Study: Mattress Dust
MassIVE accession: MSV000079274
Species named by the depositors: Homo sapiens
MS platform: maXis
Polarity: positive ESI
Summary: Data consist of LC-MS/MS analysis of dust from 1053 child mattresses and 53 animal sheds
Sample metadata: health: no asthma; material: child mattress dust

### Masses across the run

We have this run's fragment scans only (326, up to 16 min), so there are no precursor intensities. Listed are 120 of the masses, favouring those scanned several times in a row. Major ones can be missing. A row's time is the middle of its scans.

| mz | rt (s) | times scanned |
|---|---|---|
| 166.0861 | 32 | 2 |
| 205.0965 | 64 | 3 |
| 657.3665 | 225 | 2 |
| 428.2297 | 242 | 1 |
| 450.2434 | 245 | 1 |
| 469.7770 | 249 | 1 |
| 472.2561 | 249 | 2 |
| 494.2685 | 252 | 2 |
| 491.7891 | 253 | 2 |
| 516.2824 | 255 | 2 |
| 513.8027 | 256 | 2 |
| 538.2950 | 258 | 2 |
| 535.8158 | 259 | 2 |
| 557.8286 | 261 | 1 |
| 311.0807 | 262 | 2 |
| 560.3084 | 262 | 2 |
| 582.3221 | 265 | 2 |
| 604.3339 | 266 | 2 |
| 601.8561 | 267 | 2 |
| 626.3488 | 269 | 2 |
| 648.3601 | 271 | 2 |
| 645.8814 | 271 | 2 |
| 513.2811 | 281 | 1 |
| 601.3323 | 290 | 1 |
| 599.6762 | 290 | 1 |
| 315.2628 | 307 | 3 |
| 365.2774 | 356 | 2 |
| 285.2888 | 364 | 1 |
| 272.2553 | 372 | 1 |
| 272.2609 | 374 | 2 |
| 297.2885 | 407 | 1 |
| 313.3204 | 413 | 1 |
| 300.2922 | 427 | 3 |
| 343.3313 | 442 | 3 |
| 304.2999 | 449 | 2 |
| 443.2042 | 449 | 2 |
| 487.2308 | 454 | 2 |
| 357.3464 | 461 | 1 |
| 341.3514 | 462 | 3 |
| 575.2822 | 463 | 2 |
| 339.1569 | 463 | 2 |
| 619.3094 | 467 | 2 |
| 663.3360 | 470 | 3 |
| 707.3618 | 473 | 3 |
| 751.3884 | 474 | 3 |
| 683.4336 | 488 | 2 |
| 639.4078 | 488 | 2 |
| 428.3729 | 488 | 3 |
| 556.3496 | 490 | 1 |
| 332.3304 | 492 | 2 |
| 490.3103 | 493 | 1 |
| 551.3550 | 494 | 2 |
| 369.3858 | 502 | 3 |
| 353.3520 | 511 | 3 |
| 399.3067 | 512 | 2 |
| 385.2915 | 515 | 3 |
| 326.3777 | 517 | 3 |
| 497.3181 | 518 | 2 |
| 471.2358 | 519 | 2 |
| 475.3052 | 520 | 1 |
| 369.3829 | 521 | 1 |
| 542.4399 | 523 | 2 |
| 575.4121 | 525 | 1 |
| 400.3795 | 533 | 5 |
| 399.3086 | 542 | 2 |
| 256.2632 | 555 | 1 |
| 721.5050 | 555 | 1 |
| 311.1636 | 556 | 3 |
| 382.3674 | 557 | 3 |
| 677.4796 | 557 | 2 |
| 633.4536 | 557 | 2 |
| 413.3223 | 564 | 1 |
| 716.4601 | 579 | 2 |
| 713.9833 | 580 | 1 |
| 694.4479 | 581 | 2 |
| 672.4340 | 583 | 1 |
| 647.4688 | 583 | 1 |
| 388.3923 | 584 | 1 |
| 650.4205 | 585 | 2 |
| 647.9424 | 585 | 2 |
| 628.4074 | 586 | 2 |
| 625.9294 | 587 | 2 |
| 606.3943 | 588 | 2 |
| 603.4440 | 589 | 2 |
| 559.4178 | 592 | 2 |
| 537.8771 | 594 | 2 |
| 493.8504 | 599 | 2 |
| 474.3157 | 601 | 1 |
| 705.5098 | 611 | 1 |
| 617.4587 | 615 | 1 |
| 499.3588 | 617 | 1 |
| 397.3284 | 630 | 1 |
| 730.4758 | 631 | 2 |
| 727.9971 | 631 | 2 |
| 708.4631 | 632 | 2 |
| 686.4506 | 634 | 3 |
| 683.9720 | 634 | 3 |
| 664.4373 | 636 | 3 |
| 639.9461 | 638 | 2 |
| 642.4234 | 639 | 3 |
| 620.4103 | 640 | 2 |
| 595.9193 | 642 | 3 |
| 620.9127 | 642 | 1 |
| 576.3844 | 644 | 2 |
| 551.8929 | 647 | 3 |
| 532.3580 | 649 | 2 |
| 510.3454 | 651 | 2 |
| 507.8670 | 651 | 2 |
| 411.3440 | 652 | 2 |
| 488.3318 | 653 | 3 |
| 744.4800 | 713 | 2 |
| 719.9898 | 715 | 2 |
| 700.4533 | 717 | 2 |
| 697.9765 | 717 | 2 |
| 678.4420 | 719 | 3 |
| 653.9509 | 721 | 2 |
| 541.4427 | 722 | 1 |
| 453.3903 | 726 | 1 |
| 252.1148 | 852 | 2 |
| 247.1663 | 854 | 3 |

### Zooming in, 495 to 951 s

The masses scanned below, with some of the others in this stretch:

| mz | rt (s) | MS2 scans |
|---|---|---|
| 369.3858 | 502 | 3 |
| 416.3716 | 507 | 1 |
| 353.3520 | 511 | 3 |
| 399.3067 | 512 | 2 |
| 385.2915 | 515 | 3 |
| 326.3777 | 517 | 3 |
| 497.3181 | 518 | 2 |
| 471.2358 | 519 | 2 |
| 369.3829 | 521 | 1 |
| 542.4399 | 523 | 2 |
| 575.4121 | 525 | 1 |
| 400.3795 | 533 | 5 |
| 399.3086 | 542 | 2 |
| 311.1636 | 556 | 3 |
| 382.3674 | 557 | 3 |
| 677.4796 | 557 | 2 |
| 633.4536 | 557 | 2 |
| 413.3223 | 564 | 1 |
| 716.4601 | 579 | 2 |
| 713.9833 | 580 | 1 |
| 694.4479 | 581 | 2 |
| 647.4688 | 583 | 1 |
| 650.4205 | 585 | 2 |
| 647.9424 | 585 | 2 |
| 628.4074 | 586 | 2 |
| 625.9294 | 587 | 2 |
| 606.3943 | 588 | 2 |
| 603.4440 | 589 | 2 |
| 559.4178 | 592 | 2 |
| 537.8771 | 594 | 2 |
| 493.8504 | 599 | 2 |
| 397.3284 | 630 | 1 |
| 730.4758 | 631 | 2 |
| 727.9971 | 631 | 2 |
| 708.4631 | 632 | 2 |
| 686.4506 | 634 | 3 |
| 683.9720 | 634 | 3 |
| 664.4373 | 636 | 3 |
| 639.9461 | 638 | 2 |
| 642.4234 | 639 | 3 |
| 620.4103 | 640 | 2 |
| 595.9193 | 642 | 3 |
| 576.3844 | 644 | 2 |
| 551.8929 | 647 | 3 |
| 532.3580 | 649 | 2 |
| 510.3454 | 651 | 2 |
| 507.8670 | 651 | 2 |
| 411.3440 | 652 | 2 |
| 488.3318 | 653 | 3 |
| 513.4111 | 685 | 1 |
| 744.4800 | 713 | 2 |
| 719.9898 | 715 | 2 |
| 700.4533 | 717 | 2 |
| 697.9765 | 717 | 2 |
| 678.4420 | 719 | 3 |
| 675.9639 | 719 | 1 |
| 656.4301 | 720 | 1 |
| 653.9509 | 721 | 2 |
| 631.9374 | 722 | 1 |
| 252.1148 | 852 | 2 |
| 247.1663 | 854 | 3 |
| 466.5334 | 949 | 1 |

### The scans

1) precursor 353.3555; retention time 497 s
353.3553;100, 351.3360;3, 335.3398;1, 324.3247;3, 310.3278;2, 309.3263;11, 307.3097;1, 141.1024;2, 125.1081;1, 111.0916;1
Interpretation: C22H45N2O+; most likely C22H44N2O as [M+H]+. No structure assigned.
Candidates, with the chance of each:
0.43 2-(2-heptadecyl-4,5-dihydroimidazol-1-yl)ethanol, CCCCCCCCCCCCCCCCCC1=NCCN1CCO as [M+H]+
0.08 2-[2-(15-methylhexadecyl)-4,5-dihydroimidazol-1-yl]ethanol, CC(C)CCCCCCCCCCCCCCC1=NCCN1CCO as [M+H]+
0.04 CCCCCCCCCCCCCCCC1=NCC[N+]1(CC)CCO as [M]+
0.45 something else
Peak assignments:
111.0916: C6H11N2+
125.1081: C7H13N2+
141.1024: C7H13N2O+
307.3097: C20H39N2+ (loss of C2H6O)
309.3263: C20H41N2+ (loss of C2H4O)
324.3247: C21H42NO+ (loss of CH3N)
335.3398: C22H43N2+ (loss of H2O)
353.3553: C22H45N2O+ precursor

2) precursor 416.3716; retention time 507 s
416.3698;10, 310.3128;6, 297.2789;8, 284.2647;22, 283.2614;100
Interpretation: Tentative composition C24H50NO4+.
Peak assignments:
283.2614: C18H35O2+
297.2789: C19H37O2+
310.3128: C20H40NO+
416.3698: C24H50NO4+ precursor

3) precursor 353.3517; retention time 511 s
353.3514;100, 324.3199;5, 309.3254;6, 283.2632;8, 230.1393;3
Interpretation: C22H45N2O+; most likely C22H44N2O as [M+H]+. No structure assigned.

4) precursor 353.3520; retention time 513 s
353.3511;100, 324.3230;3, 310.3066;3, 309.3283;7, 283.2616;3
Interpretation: C22H45N2O+; most likely C22H44N2O as [M+H]+. No structure assigned. This scan alone may not settle the call.
Candidates, with the chance of each:
0.31 2-(2-heptadecyl-4,5-dihydroimidazol-1-yl)ethanol, CCCCCCCCCCCCCCCCCC1=NCCN1CCO as [M+H]+
0.03 CCCCCCCCCCCCCCCC1=NCC[N+]1(CC)CCO as [M]+
0.66 something else
Peak assignments:
309.3283: C20H41N2+ (loss of C2H4O)
310.3066: C20H40NO+ (loss of C2H5N)
324.3230: C21H42NO+ (loss of CH3N)
353.3511: C22H45N2O+ precursor

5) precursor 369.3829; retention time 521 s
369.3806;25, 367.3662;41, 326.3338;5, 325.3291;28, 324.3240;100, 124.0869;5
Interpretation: Likely Stearamidopropyl dimethylamine, CCCCCCCCCCCCCCCCCC(=O)NCCCN(C)C or a close isomer (C23H48N2O, [M+H]+).
Peak assignments:
324.3240: C21H42NO+ (loss of C2H7N)
369.3806: C23H49N2O+ precursor

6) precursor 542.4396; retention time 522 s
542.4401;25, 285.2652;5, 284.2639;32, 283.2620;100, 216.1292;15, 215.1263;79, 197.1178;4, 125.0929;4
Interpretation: Tentative composition C31H60NO6+.
Candidates for C31H60NO6 [M]+, with the chance of each:
0.15 CCCCCCCCCCCCCCCC(=O)OCC[N+](C)(C)CCOC(=O)CCCCCCCC(=O)O (in silico)
0.85 something else
Peak assignments:
215.1263: C11H19O4+
283.2620: C18H35O2+
542.4401: C31H60NO6+ precursor

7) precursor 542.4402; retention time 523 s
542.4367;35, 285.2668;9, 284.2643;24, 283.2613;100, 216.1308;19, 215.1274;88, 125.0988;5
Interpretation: Tentative composition C31H60NO6+.
Candidates for C31H60NO6 [M]+, with the chance of each:
0.15 CCCCCCCCCCCCCCCC(=O)OCC[N+](C)(C)CCOC(=O)CCCCCCCC(=O)O (in silico)
0.85 something else
Peak assignments:
215.1274: C11H19O4+
283.2613: C18H35O2+
542.4367: C31H60NO6+ precursor

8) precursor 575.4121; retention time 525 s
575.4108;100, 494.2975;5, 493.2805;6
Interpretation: Tentative composition C29H60NaO9+. This ion alone may not settle the call.

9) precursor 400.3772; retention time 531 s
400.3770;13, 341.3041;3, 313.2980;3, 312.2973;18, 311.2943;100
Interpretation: Tentatively 2-hydroxyethyl-dimethyl-(2-octadecanoyloxyethyl)azanium, CCCCCCCCCCCCCCCCCC(=O)OCC[N+](C)(C)CCO or a related isomer (C24H50NO3, [M]+).
Peak assignments:
311.2943: C20H39O2+ (loss of C4H11NO)
400.3770: C24H50NO3+ precursor

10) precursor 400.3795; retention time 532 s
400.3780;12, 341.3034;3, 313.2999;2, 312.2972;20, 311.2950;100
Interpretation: Tentatively 2-hydroxyethyl-dimethyl-(2-octadecanoyloxyethyl)azanium, CCCCCCCCCCCCCCCCCC(=O)OCC[N+](C)(C)CCO or a related isomer (C24H50NO3, [M]+).
Peak assignments:
311.2950: C20H39O2+ (loss of C4H11NO)
400.3780: C24H50NO3+ precursor

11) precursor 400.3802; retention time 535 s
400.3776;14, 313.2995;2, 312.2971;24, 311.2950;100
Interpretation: Tentatively 2-hydroxyethyl-dimethyl-(2-octadecanoyloxyethyl)azanium, CCCCCCCCCCCCCCCCCC(=O)OCC[N+](C)(C)CCO or a related isomer (C24H50NO3, [M]+).
Peak assignments:
311.2950: C20H39O2+ (loss of C4H11NO)
400.3776: C24H50NO3+ precursor

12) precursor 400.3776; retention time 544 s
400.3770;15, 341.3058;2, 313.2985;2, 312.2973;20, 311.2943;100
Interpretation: Tentatively 2-hydroxyethyl-dimethyl-(2-octadecanoyloxyethyl)azanium, CCCCCCCCCCCCCCCCCC(=O)OCC[N+](C)(C)CCO or a related isomer (C24H50NO3, [M]+).
Peak assignments:
311.2943: C20H39O2+ (loss of C4H11NO)
400.3770: C24H50NO3+ precursor

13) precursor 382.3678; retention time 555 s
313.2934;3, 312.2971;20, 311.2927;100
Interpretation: Tentative composition C24H48NO2+.
Peak assignments:
311.2927: C20H39O2+ (loss of C4H9N)

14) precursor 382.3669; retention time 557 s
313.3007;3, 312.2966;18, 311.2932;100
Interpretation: Tentative composition C24H48NO2+.
Peak assignments:
311.2932: C20H39O2+ (loss of C4H9N)

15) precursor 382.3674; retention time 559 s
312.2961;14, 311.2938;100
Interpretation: Tentative composition C24H48NO2+.
Peak assignments:
311.2938: C20H39O2+ (loss of C4H9N)

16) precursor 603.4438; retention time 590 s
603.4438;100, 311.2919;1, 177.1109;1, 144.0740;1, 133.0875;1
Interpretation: C31H64NaO9+; most likely C31H64O9 as [M+Na]+. No structure assigned. This scan alone may not settle the call.
Candidates for C31H64O9 [M+Na]+, with the chance of each:
0.20 CCCCCCCCCCCCCCCOCCOCCOCCOCCOCCOCCOCCOCCO
0.12 CCCCCCCCCCCCCOCCOCCOCCOCCOCCOCCOCCOCCOCC
0.03 CCCCCCCCCCCCOCC(C)OCC(C)OCC(C)OCCOCCOCCOCCOCCO
0.65 something else
Peak assignments:
311.2919: C20H39O2+
603.4438: C31H64NaO9+ precursor

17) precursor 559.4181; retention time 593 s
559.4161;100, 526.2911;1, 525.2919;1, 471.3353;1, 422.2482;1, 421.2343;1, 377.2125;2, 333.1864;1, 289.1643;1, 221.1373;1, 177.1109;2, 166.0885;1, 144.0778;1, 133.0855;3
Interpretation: C29H60NaO8+; most likely C29H60O8 as [M+Na]+. No structure assigned.
Candidates for C29H60O8 [M+Na]+, with the chance of each:
0.36 CCCCCCCCCCCCCOCCOCCOCCOCCOCCOCCOCCOCC
0.15 CCCCCCCCCCCCCCCOCCOCCOCCOCCOCCOCCOCCO
0.04 CCCCCCCCCCCCOCCOCCOCCOCCOCCCCCOCCOCCO
0.45 something else
Peak assignments:
333.1864: C14H30NaO7+
377.2125: C16H34NaO8+
559.4161: C29H60NaO8+ precursor

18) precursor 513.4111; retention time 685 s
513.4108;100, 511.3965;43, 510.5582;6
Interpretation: Composition C28H58NaO6+; not identified further. This ion alone may not settle the call.

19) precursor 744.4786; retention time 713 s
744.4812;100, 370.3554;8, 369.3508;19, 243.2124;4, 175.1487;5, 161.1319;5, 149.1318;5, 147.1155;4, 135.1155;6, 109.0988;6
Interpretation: Tentative formulas, best first: C37H72NNaO10P+, score 0.09.

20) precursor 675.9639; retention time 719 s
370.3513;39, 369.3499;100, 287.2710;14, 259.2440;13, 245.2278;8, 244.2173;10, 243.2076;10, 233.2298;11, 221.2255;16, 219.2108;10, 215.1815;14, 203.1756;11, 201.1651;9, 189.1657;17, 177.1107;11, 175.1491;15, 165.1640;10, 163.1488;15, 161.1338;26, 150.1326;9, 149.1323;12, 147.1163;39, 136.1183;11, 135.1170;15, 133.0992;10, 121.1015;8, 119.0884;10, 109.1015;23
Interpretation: By mass alone: 163.1488 C12H19+.

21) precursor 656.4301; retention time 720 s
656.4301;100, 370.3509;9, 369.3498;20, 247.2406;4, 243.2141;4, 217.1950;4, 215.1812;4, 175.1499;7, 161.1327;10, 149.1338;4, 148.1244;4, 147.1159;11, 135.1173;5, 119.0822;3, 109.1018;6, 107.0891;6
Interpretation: By mass alone: 149.1338 C11H17+, 135.1173 C10H15+, 109.1018 C8H13+.

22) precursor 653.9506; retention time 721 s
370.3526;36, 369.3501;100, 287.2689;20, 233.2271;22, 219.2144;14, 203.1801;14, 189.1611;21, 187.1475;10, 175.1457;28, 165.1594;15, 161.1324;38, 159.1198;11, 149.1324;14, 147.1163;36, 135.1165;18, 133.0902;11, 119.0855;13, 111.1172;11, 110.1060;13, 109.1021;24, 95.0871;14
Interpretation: By mass alone: 111.1172 C8H15+, 109.1021 C8H13+, 95.0871 C7H11+.

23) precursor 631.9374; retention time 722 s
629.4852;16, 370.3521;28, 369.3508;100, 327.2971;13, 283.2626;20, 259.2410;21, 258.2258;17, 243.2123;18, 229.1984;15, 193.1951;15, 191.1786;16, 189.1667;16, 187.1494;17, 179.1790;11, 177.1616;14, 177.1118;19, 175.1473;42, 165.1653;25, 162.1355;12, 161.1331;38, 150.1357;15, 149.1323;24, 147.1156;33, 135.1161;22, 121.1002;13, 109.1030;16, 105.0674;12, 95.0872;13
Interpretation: By mass alone: 165.1653 C12H21+, 109.1030 C8H13+, 95.0872 C7H11+.

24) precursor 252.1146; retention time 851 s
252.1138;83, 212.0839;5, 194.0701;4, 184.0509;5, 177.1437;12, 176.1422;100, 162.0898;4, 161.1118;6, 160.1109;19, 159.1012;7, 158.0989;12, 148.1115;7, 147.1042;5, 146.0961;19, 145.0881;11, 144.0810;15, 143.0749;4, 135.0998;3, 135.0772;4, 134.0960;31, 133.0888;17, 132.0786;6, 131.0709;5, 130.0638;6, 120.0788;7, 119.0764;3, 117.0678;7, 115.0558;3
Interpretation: Tentative formulas, best first: C14H19ClNO+, score 0.29.

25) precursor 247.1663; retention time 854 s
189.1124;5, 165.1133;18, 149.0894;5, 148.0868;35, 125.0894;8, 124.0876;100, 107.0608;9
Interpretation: Tentative composition C12H19N6+.
Peak assignments:
107.0608: C6H7N2+
124.0876: C6H10N3+
148.0868: C8H10N3+ (loss of C4H9N3)
165.1133: C8H13N4+ (loss of C4H6N2)
189.1124: C10H13N4+ (loss of C2H6N2)

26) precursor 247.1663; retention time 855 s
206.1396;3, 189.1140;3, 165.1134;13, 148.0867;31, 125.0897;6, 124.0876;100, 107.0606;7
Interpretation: Tentative composition C12H19N6+.
Peak assignments:
107.0606: C6H7N2+
124.0876: C6H10N3+
148.0867: C8H10N3+ (loss of C4H9N3)
165.1134: C8H13N4+ (loss of C4H6N2)

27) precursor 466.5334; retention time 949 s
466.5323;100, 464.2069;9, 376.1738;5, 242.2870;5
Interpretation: Tentative composition C32H68N+.

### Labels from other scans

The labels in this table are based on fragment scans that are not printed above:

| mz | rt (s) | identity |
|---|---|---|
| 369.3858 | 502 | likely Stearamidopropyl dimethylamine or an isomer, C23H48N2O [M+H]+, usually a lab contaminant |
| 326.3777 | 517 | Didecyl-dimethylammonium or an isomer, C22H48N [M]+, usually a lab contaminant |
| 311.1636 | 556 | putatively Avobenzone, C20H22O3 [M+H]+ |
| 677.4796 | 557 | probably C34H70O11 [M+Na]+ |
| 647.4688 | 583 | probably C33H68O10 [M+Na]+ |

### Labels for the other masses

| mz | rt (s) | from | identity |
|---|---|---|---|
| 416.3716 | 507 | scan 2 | tentatively C24H50NO4+ |
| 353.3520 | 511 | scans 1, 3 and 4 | probably C22H44N2O [M+H]+ |
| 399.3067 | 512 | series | probably a PEG-type polymer or detergent, one of a series with steps of C2H4O |
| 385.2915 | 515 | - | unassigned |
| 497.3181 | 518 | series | probably a PEG-type polymer or detergent, one of a series with steps of C2H4O |
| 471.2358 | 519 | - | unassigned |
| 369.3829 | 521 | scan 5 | likely Stearamidopropyl dimethylamine or an isomer, C23H48N2O [M+H]+, usually a lab contaminant |
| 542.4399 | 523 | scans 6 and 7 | tentatively C31H60NO6+ |
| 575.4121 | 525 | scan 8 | tentatively C29H60NaO9+, in a PEG-type series, so probably a contaminant |
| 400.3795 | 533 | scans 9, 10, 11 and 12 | tentatively 2-hydroxyethyl-dimethyl-(2-octadecanoyloxyethyl)azanium or an isomer, C24H50NO3 [M]+, usually a lab contaminant |
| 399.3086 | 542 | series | probably a PEG-type polymer or detergent, one of a series with steps of C2H4O |
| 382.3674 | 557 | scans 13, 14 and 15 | tentatively C24H48NO2+ |
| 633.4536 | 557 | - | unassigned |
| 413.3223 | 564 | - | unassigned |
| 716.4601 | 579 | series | probably a PEG-type polymer or detergent, one of a series with steps of C2H4O |
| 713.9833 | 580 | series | probably a PEG-type polymer or detergent, one of a series with steps of C2H4O |
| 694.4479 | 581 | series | probably a PEG-type polymer or detergent, one of a series with steps of C2H4O |
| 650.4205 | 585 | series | probably a PEG-type polymer or detergent, one of a series with steps of C2H4O |
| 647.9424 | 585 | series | probably a PEG-type polymer or detergent, one of a series with steps of C2H4O |
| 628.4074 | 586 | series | probably a PEG-type polymer or detergent, one of a series with steps of C2H4O |
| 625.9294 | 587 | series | probably a PEG-type polymer or detergent, one of a series with steps of C2H4O |
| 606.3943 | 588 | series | probably a PEG-type polymer or detergent, one of a series with steps of C2H4O |
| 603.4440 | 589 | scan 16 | probably C31H64O9 [M+Na]+ |
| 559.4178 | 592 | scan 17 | probably C29H60O8 [M+Na]+ |
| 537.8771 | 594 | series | probably a PEG-type polymer or detergent, one of a series with steps of C2H4O |
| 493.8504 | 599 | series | probably a PEG-type polymer or detergent, one of a series with steps of C2H4O |
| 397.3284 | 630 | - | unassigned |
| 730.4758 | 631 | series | probably a PEG-type polymer or detergent, one of a series with steps of C2H4O |
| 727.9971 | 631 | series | probably a PEG-type polymer or detergent, one of a series with steps of C2H4O |
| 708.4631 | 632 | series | probably a PEG-type polymer or detergent, one of a series with steps of C2H4O |
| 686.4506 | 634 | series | probably a PEG-type polymer or detergent, one of a series with steps of C2H4O |
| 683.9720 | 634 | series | probably a PEG-type polymer or detergent, one of a series with steps of C2H4O |
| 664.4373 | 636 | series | probably a PEG-type polymer or detergent, one of a series with steps of C2H4O |
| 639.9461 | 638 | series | probably a PEG-type polymer or detergent, one of a series with steps of C2H4O |
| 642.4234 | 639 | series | probably a PEG-type polymer or detergent, one of a series with steps of C2H4O |
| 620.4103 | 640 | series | probably a PEG-type polymer or detergent, one of a series with steps of C2H4O |
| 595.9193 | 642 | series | probably a PEG-type polymer or detergent, one of a series with steps of C2H4O |
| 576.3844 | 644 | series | probably a PEG-type polymer or detergent, one of a series with steps of C2H4O |
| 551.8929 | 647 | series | probably a PEG-type polymer or detergent, one of a series with steps of C2H4O |
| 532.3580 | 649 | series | probably a PEG-type polymer or detergent, one of a series with steps of C2H4O |
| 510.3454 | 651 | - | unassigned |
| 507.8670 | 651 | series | probably a PEG-type polymer or detergent, one of a series with steps of C2H4O |
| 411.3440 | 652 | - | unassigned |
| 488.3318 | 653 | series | probably a PEG-type polymer or detergent, one of a series with steps of C2H4O |
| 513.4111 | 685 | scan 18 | probably C28H58NaO6+ |
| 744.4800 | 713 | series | probably a PEG-type polymer or detergent, one of a series with steps of C2H4O |
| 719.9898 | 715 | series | probably a PEG-type polymer or detergent, one of a series with steps of C2H4O |
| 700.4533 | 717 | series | probably a PEG-type polymer or detergent, one of a series with steps of C2H4O |
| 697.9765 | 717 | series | probably a PEG-type polymer or detergent, one of a series with steps of C2H4O |
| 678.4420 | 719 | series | probably a PEG-type polymer or detergent, one of a series with steps of C2H4O |
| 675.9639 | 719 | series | probably a PEG-type polymer or detergent, one of a series with steps of C2H4O |
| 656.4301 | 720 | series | probably a PEG-type polymer or detergent, one of a series with steps of C2H4O |
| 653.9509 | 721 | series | probably a PEG-type polymer or detergent, one of a series with steps of C2H4O |
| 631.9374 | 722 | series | probably a PEG-type polymer or detergent, one of a series with steps of C2H4O |
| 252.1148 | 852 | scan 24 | unassigned |
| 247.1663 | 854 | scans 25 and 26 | tentatively C12H19N6+ |
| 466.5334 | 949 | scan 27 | tentatively C32H68N+ |